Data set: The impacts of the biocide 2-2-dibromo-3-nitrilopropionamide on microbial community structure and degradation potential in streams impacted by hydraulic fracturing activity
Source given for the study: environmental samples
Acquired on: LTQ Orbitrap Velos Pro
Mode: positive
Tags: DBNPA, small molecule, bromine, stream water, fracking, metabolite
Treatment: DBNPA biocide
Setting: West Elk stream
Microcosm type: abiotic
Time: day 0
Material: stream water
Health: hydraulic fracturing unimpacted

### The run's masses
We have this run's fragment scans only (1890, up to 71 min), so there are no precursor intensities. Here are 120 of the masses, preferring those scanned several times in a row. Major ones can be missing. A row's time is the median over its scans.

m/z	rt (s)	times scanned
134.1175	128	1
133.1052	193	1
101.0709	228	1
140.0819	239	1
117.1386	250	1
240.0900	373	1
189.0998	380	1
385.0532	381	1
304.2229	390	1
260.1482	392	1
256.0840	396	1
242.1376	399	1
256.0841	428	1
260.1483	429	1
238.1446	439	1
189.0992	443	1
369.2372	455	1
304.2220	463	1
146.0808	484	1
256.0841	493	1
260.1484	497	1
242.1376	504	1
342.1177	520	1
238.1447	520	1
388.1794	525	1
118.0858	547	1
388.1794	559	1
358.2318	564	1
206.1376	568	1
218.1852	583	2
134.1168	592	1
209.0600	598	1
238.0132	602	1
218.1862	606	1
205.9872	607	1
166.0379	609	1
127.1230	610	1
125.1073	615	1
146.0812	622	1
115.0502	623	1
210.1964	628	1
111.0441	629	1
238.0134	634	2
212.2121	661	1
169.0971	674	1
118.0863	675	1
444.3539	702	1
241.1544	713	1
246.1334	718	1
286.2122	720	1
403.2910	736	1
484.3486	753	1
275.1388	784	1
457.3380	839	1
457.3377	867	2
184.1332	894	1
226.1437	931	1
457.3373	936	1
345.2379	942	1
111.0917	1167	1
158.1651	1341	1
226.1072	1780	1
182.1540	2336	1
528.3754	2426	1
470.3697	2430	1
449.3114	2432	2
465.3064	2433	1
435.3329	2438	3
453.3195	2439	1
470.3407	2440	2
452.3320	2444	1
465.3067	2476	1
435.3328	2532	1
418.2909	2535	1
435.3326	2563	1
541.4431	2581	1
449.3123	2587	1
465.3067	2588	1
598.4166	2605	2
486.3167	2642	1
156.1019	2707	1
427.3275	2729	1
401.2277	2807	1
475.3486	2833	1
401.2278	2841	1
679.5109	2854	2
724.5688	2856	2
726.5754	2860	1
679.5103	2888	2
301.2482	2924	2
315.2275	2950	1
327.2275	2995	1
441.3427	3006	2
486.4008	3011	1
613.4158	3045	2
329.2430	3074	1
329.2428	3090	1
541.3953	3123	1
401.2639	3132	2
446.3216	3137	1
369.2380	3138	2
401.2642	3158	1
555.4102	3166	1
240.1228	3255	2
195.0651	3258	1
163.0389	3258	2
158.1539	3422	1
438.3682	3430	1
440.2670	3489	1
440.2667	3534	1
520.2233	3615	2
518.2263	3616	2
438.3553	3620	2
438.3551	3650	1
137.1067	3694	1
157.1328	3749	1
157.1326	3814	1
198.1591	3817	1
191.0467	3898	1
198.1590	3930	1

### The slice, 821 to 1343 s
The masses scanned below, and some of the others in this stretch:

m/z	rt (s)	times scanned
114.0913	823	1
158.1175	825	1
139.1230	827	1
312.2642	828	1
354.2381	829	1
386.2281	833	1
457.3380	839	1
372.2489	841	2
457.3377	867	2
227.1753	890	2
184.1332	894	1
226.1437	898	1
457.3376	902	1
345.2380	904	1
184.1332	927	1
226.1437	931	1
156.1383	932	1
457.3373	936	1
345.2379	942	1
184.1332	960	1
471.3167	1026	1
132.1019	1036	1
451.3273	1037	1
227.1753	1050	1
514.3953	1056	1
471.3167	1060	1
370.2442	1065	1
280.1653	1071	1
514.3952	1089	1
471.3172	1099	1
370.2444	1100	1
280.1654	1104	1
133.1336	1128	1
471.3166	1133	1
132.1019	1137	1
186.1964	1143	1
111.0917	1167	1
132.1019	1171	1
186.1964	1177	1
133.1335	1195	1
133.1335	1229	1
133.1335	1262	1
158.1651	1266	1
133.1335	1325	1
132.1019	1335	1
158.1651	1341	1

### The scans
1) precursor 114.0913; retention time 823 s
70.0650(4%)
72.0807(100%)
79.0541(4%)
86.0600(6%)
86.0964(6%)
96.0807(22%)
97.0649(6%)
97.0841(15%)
Ion formula C6H12NO+; adduct and structure open. Estimated probability 1.00.
Peak formulas, by exact mass:
  97.0649 = C6H9O+ loss of NH3
  96.0807 = C6H10N+ loss of H2O
  86.0964 = C5H12N+ loss of CO
  86.0600 = C4H8NO+ loss of C2H4
  72.0807 = C4H10N+ loss of C2H2O

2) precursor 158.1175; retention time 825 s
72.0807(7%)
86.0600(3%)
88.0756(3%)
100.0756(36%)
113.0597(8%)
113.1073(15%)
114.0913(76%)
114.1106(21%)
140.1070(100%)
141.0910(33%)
Ion C8H16NO2+, likely [M+H]+ of C8H15NO2; structure open. Estimated probability 0.88.
Peak formulas, by exact mass:
  141.0910 = C8H13O2+ loss of NH3
  140.1070 = C8H14NO+ loss of H2O
  114.0913 = C6H12NO+ loss of C2H4O
  113.0597 = C6H9O2+ loss of C2H7N
  100.0756 = C5H10NO+ loss of C3H6O
  72.0807 = C4H10N+ loss of C4H6O2

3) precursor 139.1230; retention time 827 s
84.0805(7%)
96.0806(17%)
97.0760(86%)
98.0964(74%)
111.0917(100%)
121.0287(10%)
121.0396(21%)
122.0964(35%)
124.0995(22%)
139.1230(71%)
Ion formula C8H15N2+; adduct and structure open. Estimated probability 1.00.
Peak formulas, by exact mass:
  139.1230 = C8H15N2+ precursor
  122.0964 = C8H12N+ loss of NH3
  111.0917 = C6H11N2+ loss of C2H4
  98.0964 = C6H12N+ loss of C2H3N
  97.0760 = C5H9N2+ loss of C3H6
  96.0806 = C6H10N+ loss of C2H5N
  84.0805 = C5H10N+ loss of C3H5N

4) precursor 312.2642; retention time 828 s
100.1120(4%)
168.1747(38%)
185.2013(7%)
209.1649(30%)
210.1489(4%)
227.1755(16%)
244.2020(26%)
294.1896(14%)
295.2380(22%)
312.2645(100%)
Ion C17H34N3O2+, likely [M+H]+ of C17H33N3O2; structure open. Estimated probability 0.88.
Peak formulas, by exact mass:
  312.2645 = C17H34N3O2+ precursor
  295.2380 = C17H31N2O2+ loss of NH3
  244.2020 = C12H26N3O2+ loss of C5H8
  227.1755 = C12H23N2O2+ loss of C5H11N
  210.1489 = C12H20NO2+
  209.1649 = C12H21N2O+
  185.2013 = C11H25N2+
  168.1747 = C11H22N+
  100.1120 = C6H14N+

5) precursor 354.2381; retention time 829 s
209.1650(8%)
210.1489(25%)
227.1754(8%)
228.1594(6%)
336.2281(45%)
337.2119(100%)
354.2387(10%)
Ion formula C18H32N3O4+; adduct and structure open. Estimated probability 1.00.
Peak formulas, by exact mass:
  354.2387 = C18H32N3O4+ precursor
  337.2119 = C18H29N2O4+ loss of NH3
  336.2281 = C18H30N3O3+ loss of H2O
  228.1594 = C12H22NO3+
  227.1754 = C12H23N2O2+
  210.1489 = C12H20NO2+
  209.1650 = C12H21N2O+

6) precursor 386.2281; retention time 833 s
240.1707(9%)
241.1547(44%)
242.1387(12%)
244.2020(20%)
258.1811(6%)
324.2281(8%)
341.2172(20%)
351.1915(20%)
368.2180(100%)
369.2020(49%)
Ion C18H32N3O6+, likely [M+H]+ of C18H31N3O6; structure open. Estimated probability 0.96.
Peak formulas, by exact mass:
  369.2020 = C18H29N2O6+ loss of NH3
  368.2180 = C18H30N3O5+ loss of H2O
  351.1915 = C18H27N2O5+ loss of H2O + NH3
  324.2281 = C17H30N3O3+ loss of CH2O3
  258.1811 = C12H24N3O3+
  244.2020 = C12H26N3O2+
  242.1387 = C12H20NO4+
  241.1547 = C12H21N2O3+
  240.1707 = C12H22N3O2+

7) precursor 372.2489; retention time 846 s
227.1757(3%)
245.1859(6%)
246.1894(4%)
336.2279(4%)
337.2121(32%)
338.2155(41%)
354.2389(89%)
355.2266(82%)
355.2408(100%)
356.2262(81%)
Ion formula C18H34N3O5+; adduct and structure open. This scan alone may not settle the call. Some main peaks are unassigned, so the spectrum may be mixed.

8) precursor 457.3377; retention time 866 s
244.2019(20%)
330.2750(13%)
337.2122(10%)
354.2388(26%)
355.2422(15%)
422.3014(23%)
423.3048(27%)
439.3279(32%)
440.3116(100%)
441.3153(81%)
Ion C23H45N4O5+, likely [M+H]+ of C23H44N4O5; structure open. Estimated probability 0.86.
Peak formulas, by exact mass:
  440.3116 = C23H42N3O5+ loss of NH3
  439.3279 = C23H43N4O4+ loss of H2O
  422.3014 = C23H40N3O4+ loss of H2O + NH3
  354.2388 = C18H32N3O4+
  330.2750 = C17H36N3O3+
  244.2019 = C12H26N3O2+

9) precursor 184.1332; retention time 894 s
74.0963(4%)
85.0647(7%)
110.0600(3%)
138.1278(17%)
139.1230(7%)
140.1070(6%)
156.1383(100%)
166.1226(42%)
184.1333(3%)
Ion formula C10H18NO2+; adduct and structure open. Estimated probability 1.00.
Peak formulas, by exact mass:
  184.1333 = C10H18NO2+ precursor
  166.1226 = C10H16NO+ loss of H2O
  156.1383 = C9H18NO+ loss of CO
  140.1070 = C8H14NO+ loss of C2H4O
  138.1278 = C9H16N+ loss of CH2O2
  85.0647 = C5H9O+ loss of C5H9NO

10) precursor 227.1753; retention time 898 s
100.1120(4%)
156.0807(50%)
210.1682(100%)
Ion formula C12H23N2O2+; adduct and structure open. This scan alone may not settle the call. Some main peaks are unassigned, so the spectrum may be mixed.

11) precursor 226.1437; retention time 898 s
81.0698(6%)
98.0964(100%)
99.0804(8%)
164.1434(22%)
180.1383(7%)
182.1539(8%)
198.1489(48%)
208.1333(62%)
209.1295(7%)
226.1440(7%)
Ion formula C12H20NO3+; adduct and structure open. Estimated probability 0.99.
Peak formulas, by exact mass:
  226.1440 = C12H20NO3+ precursor
  208.1333 = C12H18NO2+ loss of H2O
  198.1489 = C11H20NO2+ loss of CO
  182.1539 = C11H20NO+ loss of CO2
  180.1383 = C11H18NO+ loss of CH2O2
  164.1434 = C11H18N+ loss of CH2O3
  99.0804 = C6H11O+
  98.0964 = C6H12N+
  81.0698 = C6H9+

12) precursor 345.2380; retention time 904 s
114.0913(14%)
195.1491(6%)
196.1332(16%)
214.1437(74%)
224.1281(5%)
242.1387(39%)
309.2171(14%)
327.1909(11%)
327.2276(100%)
Ion C17H33N2O5+, likely [M+H]+ of C17H32N2O5; structure open. Estimated probability 0.92.
Peak formulas, by exact mass:
  327.2276 = C17H31N2O4+ loss of H2O
  309.2171 = C17H29N2O3+ loss of 2 H2O
  242.1387 = C12H20NO4+
  214.1437 = C11H20NO3+
  196.1332 = C11H18NO2+
  195.1491 = C11H19N2O+
  114.0913 = C6H12NO+

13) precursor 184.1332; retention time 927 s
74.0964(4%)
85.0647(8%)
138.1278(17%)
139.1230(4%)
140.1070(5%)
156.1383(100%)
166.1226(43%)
Ion formula C10H18NO2+; adduct and structure open. Estimated probability 1.00.
Peak formulas, by exact mass:
  166.1226 = C10H16NO+ loss of H2O
  156.1383 = C9H18NO+ loss of CO
  140.1070 = C8H14NO+ loss of C2H4O
  138.1278 = C9H16N+ loss of CH2O2
  85.0647 = C5H9O+ loss of C5H9NO
  74.0964 = C4H12N+

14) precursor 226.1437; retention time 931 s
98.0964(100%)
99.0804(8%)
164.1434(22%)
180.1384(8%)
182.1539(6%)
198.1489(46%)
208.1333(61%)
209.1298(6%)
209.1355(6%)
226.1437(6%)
Ion formula C12H20NO3+; adduct and structure open. Estimated probability 0.99.
Peak formulas, by exact mass:
  226.1437 = C12H20NO3+ precursor
  208.1333 = C12H18NO2+ loss of H2O
  198.1489 = C11H20NO2+ loss of CO
  182.1539 = C11H20NO+ loss of CO2
  180.1384 = C11H18NO+ loss of CH2O2
  164.1434 = C11H18N+ loss of CH2O3
  99.0804 = C6H11O+
  98.0964 = C6H12N+

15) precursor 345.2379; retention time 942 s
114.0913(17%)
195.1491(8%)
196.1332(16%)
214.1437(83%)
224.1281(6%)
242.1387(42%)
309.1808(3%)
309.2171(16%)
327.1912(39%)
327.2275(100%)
Ion C17H33N2O5+, likely [M+H]+ of C17H32N2O5; structure open. Estimated probability 0.92.
Peak formulas, by exact mass:
  327.2275 = C17H31N2O4+ loss of H2O
  309.2171 = C17H29N2O3+ loss of 2 H2O
  242.1387 = C12H20NO4+
  214.1437 = C11H20NO3+
  196.1332 = C11H18NO2+
  195.1491 = C11H19N2O+
  114.0913 = C6H12NO+

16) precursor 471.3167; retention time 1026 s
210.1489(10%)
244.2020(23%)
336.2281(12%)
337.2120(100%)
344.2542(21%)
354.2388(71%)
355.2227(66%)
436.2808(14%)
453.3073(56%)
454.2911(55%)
Ion C23H43N4O6+, likely [M+H]+ of C23H42N4O6; structure open. Estimated probability 0.97.
Peak formulas, by exact mass:
  454.2911 = C23H40N3O6+ loss of NH3
  453.3073 = C23H41N4O5+ loss of H2O
  436.2808 = C23H38N3O5+ loss of H2O + NH3
  355.2227 = C18H31N2O5+
  354.2388 = C18H32N3O4+
  344.2542 = C17H34N3O4+
  337.2120 = C18H29N2O4+
  336.2281 = C18H30N3O3+
  244.2020 = C12H26N3O2+
  210.1489 = C12H20NO2+

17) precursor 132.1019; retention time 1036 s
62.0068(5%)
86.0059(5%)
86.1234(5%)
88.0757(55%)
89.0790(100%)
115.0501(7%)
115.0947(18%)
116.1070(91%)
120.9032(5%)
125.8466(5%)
Ion C6H14NO2+, likely [M+H]+ of C6H13NO2; structure open.

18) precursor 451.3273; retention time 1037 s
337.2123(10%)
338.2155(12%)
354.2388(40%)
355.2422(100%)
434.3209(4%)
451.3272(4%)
Best ion formula, uncertain: C24H43N4O4+. Some main peaks are unassigned, so the spectrum may be mixed.

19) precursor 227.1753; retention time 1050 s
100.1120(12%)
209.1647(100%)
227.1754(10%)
Ion C12H23N2O2+, likely [M+H]+ of C12H22N2O2; structure open. Estimated probability 0.80.
Peak formulas, by exact mass:
  227.1754 = C12H23N2O2+ precursor
  209.1647 = C12H21N2O+ loss of H2O
  100.1120 = C6H14N+
Candidates for C12H22N2O2 [M+H]+, with the chance of each:
  1,8-diazacyclotetradecane-2,7-dione, O=C1CCCCC(=O)NCCCCCCN1 (0.12)
  none of these (0.88)

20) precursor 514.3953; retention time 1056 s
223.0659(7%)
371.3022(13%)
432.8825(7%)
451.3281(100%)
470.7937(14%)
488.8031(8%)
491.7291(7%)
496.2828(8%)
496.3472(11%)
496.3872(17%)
Mass differences fit H2O to 496.3872.

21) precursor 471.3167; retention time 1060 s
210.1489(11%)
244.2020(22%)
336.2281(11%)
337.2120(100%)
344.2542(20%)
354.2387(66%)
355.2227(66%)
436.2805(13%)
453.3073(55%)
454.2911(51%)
Ion C23H43N4O6+, likely [M+H]+ of C23H42N4O6; structure open. Estimated probability 0.97.
Peak formulas, by exact mass:
  454.2911 = C23H40N3O6+ loss of NH3
  453.3073 = C23H41N4O5+ loss of H2O
  436.2805 = C23H38N3O5+ loss of H2O + NH3
  355.2227 = C18H31N2O5+
  354.2387 = C18H32N3O4+
  344.2542 = C17H34N3O4+
  337.2120 = C18H29N2O4+
  336.2281 = C18H30N3O3+
  244.2020 = C12H26N3O2+
  210.1489 = C12H20NO2+

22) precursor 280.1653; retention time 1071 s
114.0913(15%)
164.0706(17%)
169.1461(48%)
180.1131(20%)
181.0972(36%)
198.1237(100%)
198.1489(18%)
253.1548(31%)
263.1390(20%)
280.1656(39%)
Ion C14H22N3O3+, likely [M+H]+ of C14H21N3O3; structure open. Estimated probability 0.85.
Peak formulas, by exact mass:
  280.1656 = C14H22N3O3+ precursor
  263.1390 = C14H19N2O3+ loss of NH3
  253.1548 = C13H21N2O3+ loss of HCN
  198.1489 = C11H20NO2+ loss of C3H2N2O
  198.1237 = C9H16N3O2+ loss of C5H6O
  181.0972 = C9H13N2O2+ loss of C5H9NO
  180.1131 = C9H14N3O+
  164.0706 = C9H10NO2+
  114.0913 = C6H12NO+

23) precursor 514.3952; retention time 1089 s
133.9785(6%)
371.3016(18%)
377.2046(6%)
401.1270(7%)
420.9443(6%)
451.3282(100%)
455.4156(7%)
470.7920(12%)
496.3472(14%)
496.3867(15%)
Mass differences fit H2O to 496.3867.

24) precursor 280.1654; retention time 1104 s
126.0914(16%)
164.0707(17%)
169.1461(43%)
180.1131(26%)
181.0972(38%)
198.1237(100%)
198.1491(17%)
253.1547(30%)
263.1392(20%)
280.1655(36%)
Ion C14H22N3O3+, likely [M+H]+ of C14H21N3O3; structure open. Estimated probability 0.85.
Peak formulas, by exact mass:
  280.1655 = C14H22N3O3+ precursor
  263.1392 = C14H19N2O3+ loss of NH3
  253.1547 = C13H21N2O3+ loss of HCN
  198.1491 = C11H20NO2+ loss of C3H2N2O
  198.1237 = C9H16N3O2+ loss of C5H6O
  181.0972 = C9H13N2O2+ loss of C5H9NO
  180.1131 = C9H14N3O+
  164.0707 = C9H10NO2+
  126.0914 = C7H12NO+

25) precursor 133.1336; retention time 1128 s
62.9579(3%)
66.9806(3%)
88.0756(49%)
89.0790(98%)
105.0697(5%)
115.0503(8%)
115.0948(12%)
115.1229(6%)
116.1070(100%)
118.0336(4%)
Ion C6H17N2O+, likely [M+H]+ of C6H16N2O; structure open. Estimated probability 0.74. Class: Organonitrogen compounds.
Peak formulas, by exact mass:
  116.1070 = C6H14NO+ loss of NH3
  115.1229 = C6H15N2+ loss of H2O
  88.0756 = C4H10NO+ loss of C2H7N

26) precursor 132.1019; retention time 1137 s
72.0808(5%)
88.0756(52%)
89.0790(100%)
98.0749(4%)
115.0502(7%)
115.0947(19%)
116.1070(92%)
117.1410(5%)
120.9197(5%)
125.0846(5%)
Ion C6H14NO2+, likely [M+H]+ of C6H13NO2; structure open.

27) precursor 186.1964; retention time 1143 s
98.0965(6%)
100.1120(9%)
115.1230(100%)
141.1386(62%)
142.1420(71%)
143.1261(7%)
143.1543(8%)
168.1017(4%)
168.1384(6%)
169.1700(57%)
Ion C10H24N3+, likely [M+H]+ of C10H23N3; structure open. Estimated probability 0.91.
Peak formulas, by exact mass:
  169.1700 = C10H21N2+ loss of NH3
  143.1543 = C8H19N2+ loss of C2H5N
  141.1386 = C8H17N2+ loss of C2H7N
  115.1230 = C6H15N2+ loss of C4H9N
  100.1120 = C6H14N+ loss of C4H10N2
  98.0965 = C6H12N+ loss of C4H12N2

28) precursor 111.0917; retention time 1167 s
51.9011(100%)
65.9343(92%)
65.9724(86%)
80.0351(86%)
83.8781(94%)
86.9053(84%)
Best ion formula, uncertain: C6H11N2+. Some main peaks are unassigned, so the spectrum may be mixed.

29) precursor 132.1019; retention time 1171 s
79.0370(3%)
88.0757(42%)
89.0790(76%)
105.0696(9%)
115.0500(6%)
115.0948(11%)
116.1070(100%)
Ion C6H14NO2+, likely [M+H]+ of C6H13NO2; structure open.

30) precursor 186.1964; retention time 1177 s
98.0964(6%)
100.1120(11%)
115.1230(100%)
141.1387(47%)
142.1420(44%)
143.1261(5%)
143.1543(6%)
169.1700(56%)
Ion C10H24N3+, likely [M+H]+ of C10H23N3; structure open. Estimated probability 0.91.
Peak formulas, by exact mass:
  169.1700 = C10H21N2+ loss of NH3
  143.1543 = C8H19N2+ loss of C2H5N
  141.1387 = C8H17N2+ loss of C2H7N
  115.1230 = C6H15N2+ loss of C4H9N
  100.1120 = C6H14N+ loss of C4H10N2
  98.0964 = C6H12N+ loss of C4H12N2

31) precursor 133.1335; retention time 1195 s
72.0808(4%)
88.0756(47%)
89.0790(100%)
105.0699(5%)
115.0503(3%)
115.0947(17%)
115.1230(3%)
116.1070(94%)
Ion C6H17N2O+, likely [M+H]+ of C6H16N2O; structure open. Estimated probability 0.74. Class: Organonitrogen compounds.
Peak formulas, by exact mass:
  116.1070 = C6H14NO+ loss of NH3
  88.0756 = C4H10NO+ loss of C2H7N
  72.0808 = C4H10N+ loss of C2H7NO

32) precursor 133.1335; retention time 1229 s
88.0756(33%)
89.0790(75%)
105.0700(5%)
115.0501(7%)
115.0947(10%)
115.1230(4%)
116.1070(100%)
Ion C6H17N2O+, likely [M+H]+ of C6H16N2O; structure open. Estimated probability 0.73. Class: Organonitrogen compounds.
Peak formulas, by exact mass:
  116.1070 = C6H14NO+ loss of NH3
  88.0756 = C4H10NO+ loss of C2H7N

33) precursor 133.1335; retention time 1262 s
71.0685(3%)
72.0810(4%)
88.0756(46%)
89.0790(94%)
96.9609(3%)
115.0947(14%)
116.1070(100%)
Ion C6H17N2O+, likely [M+H]+ of C6H16N2O; structure open. Estimated probability 0.74. Class: Organonitrogen compounds.
Peak formulas, by exact mass:
  116.1070 = C6H14NO+ loss of NH3
  88.0756 = C4H10NO+ loss of C2H7N

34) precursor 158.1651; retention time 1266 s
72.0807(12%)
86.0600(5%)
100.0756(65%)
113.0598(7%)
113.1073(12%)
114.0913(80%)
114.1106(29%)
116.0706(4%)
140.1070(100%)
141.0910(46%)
Best ion formula, uncertain: C8H20N3+. This ion alone may not settle the call. Some main peaks are unassigned, so the spectrum may be mixed.

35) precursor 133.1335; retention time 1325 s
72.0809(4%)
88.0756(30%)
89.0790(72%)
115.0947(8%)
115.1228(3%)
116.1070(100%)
Ion C6H17N2O+, likely [M+H]+ of C6H16N2O; structure open. Estimated probability 0.73.
Peak formulas, by exact mass:
  116.1070 = C6H14NO+ loss of NH3
  88.0756 = C4H10NO+ loss of C2H7N

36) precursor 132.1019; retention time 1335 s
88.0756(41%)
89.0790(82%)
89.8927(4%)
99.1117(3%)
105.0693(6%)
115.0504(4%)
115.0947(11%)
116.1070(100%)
Ion C6H14NO2+, likely [M+H]+ of C6H13NO2; structure open.

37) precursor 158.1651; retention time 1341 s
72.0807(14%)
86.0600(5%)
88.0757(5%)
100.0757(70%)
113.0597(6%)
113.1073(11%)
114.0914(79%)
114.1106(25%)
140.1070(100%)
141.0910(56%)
Best ion formula, uncertain: C8H20N3+. The call may need more than this one scan. Some main peaks are unassigned, so the spectrum may be mixed.

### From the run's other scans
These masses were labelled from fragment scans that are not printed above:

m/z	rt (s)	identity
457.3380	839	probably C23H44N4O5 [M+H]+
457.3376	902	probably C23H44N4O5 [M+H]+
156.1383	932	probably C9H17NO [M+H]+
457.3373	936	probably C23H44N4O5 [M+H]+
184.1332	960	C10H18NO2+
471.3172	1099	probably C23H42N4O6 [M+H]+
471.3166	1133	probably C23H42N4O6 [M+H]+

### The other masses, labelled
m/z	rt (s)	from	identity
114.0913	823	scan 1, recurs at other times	C6H12NO+ (perhaps background, or a peak's tail)
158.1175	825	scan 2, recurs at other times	probably C8H15NO2 [M+H]+ (perhaps background, or a peak's tail)
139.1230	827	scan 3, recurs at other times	C8H15N2+ (perhaps background, or a peak's tail)
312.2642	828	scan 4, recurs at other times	probably C17H33N3O2 [M+H]+ (perhaps background, or a peak's tail)
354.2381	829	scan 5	C18H32N3O4+
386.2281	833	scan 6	probably C18H31N3O6 [M+H]+
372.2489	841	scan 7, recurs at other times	probably C18H34N3O5+ (the spectrum may be mixed) (perhaps background, or a peak's tail)
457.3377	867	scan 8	probably C23H44N4O5 [M+H]+
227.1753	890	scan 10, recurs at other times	probably C12H23N2O2+ (the spectrum may be mixed) (perhaps background, or a peak's tail)
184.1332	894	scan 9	C10H18NO2+
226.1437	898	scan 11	C12H20NO3+
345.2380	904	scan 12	probably C17H32N2O5 [M+H]+
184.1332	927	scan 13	C10H18NO2+
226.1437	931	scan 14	C12H20NO3+
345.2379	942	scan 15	probably C17H32N2O5 [M+H]+
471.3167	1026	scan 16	probably C23H42N4O6 [M+H]+
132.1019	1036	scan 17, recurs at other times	probably C6H13NO2 [M+H]+ (perhaps background, or a peak's tail)
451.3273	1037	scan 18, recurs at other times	tentatively C24H43N4O4+ (the spectrum may be mixed) (perhaps background, or a peak's tail)
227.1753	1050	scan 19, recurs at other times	probably C12H22N2O2 [M+H]+ (perhaps background, or a peak's tail)
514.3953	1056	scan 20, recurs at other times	no label (perhaps background, or a peak's tail)
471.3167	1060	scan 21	probably C23H42N4O6 [M+H]+
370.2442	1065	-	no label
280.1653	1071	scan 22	probably C14H21N3O3 [M+H]+
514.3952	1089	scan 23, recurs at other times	no label (perhaps background, or a peak's tail)
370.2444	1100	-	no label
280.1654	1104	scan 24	probably C14H21N3O3 [M+H]+
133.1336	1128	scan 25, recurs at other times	probably C6H16N2O [M+H]+ (perhaps background, or a peak's tail)
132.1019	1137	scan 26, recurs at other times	probably C6H13NO2 [M+H]+ (perhaps background, or a peak's tail)
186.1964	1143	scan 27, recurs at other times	probably C10H23N3 [M+H]+ (perhaps background, or a peak's tail)
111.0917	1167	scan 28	tentatively C6H11N2+ (the spectrum may be mixed)
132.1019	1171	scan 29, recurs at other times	probably C6H13NO2 [M+H]+ (perhaps background, or a peak's tail)
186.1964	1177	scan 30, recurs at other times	probably C10H23N3 [M+H]+ (perhaps background, or a peak's tail)
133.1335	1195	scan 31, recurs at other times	probably C6H16N2O [M+H]+ (perhaps background, or a peak's tail)
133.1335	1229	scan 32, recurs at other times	probably C6H16N2O [M+H]+ (perhaps background, or a peak's tail)
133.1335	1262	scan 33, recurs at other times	probably C6H16N2O [M+H]+ (perhaps background, or a peak's tail)
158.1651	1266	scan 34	tentatively C8H20N3+ (the spectrum may be mixed)
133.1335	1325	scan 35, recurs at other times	probably C6H16N2O [M+H]+ (perhaps background, or a peak's tail)
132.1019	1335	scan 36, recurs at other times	probably C6H13NO2 [M+H]+ (perhaps background, or a peak's tail)
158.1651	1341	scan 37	tentatively C8H20N3+ (the spectrum may be mixed)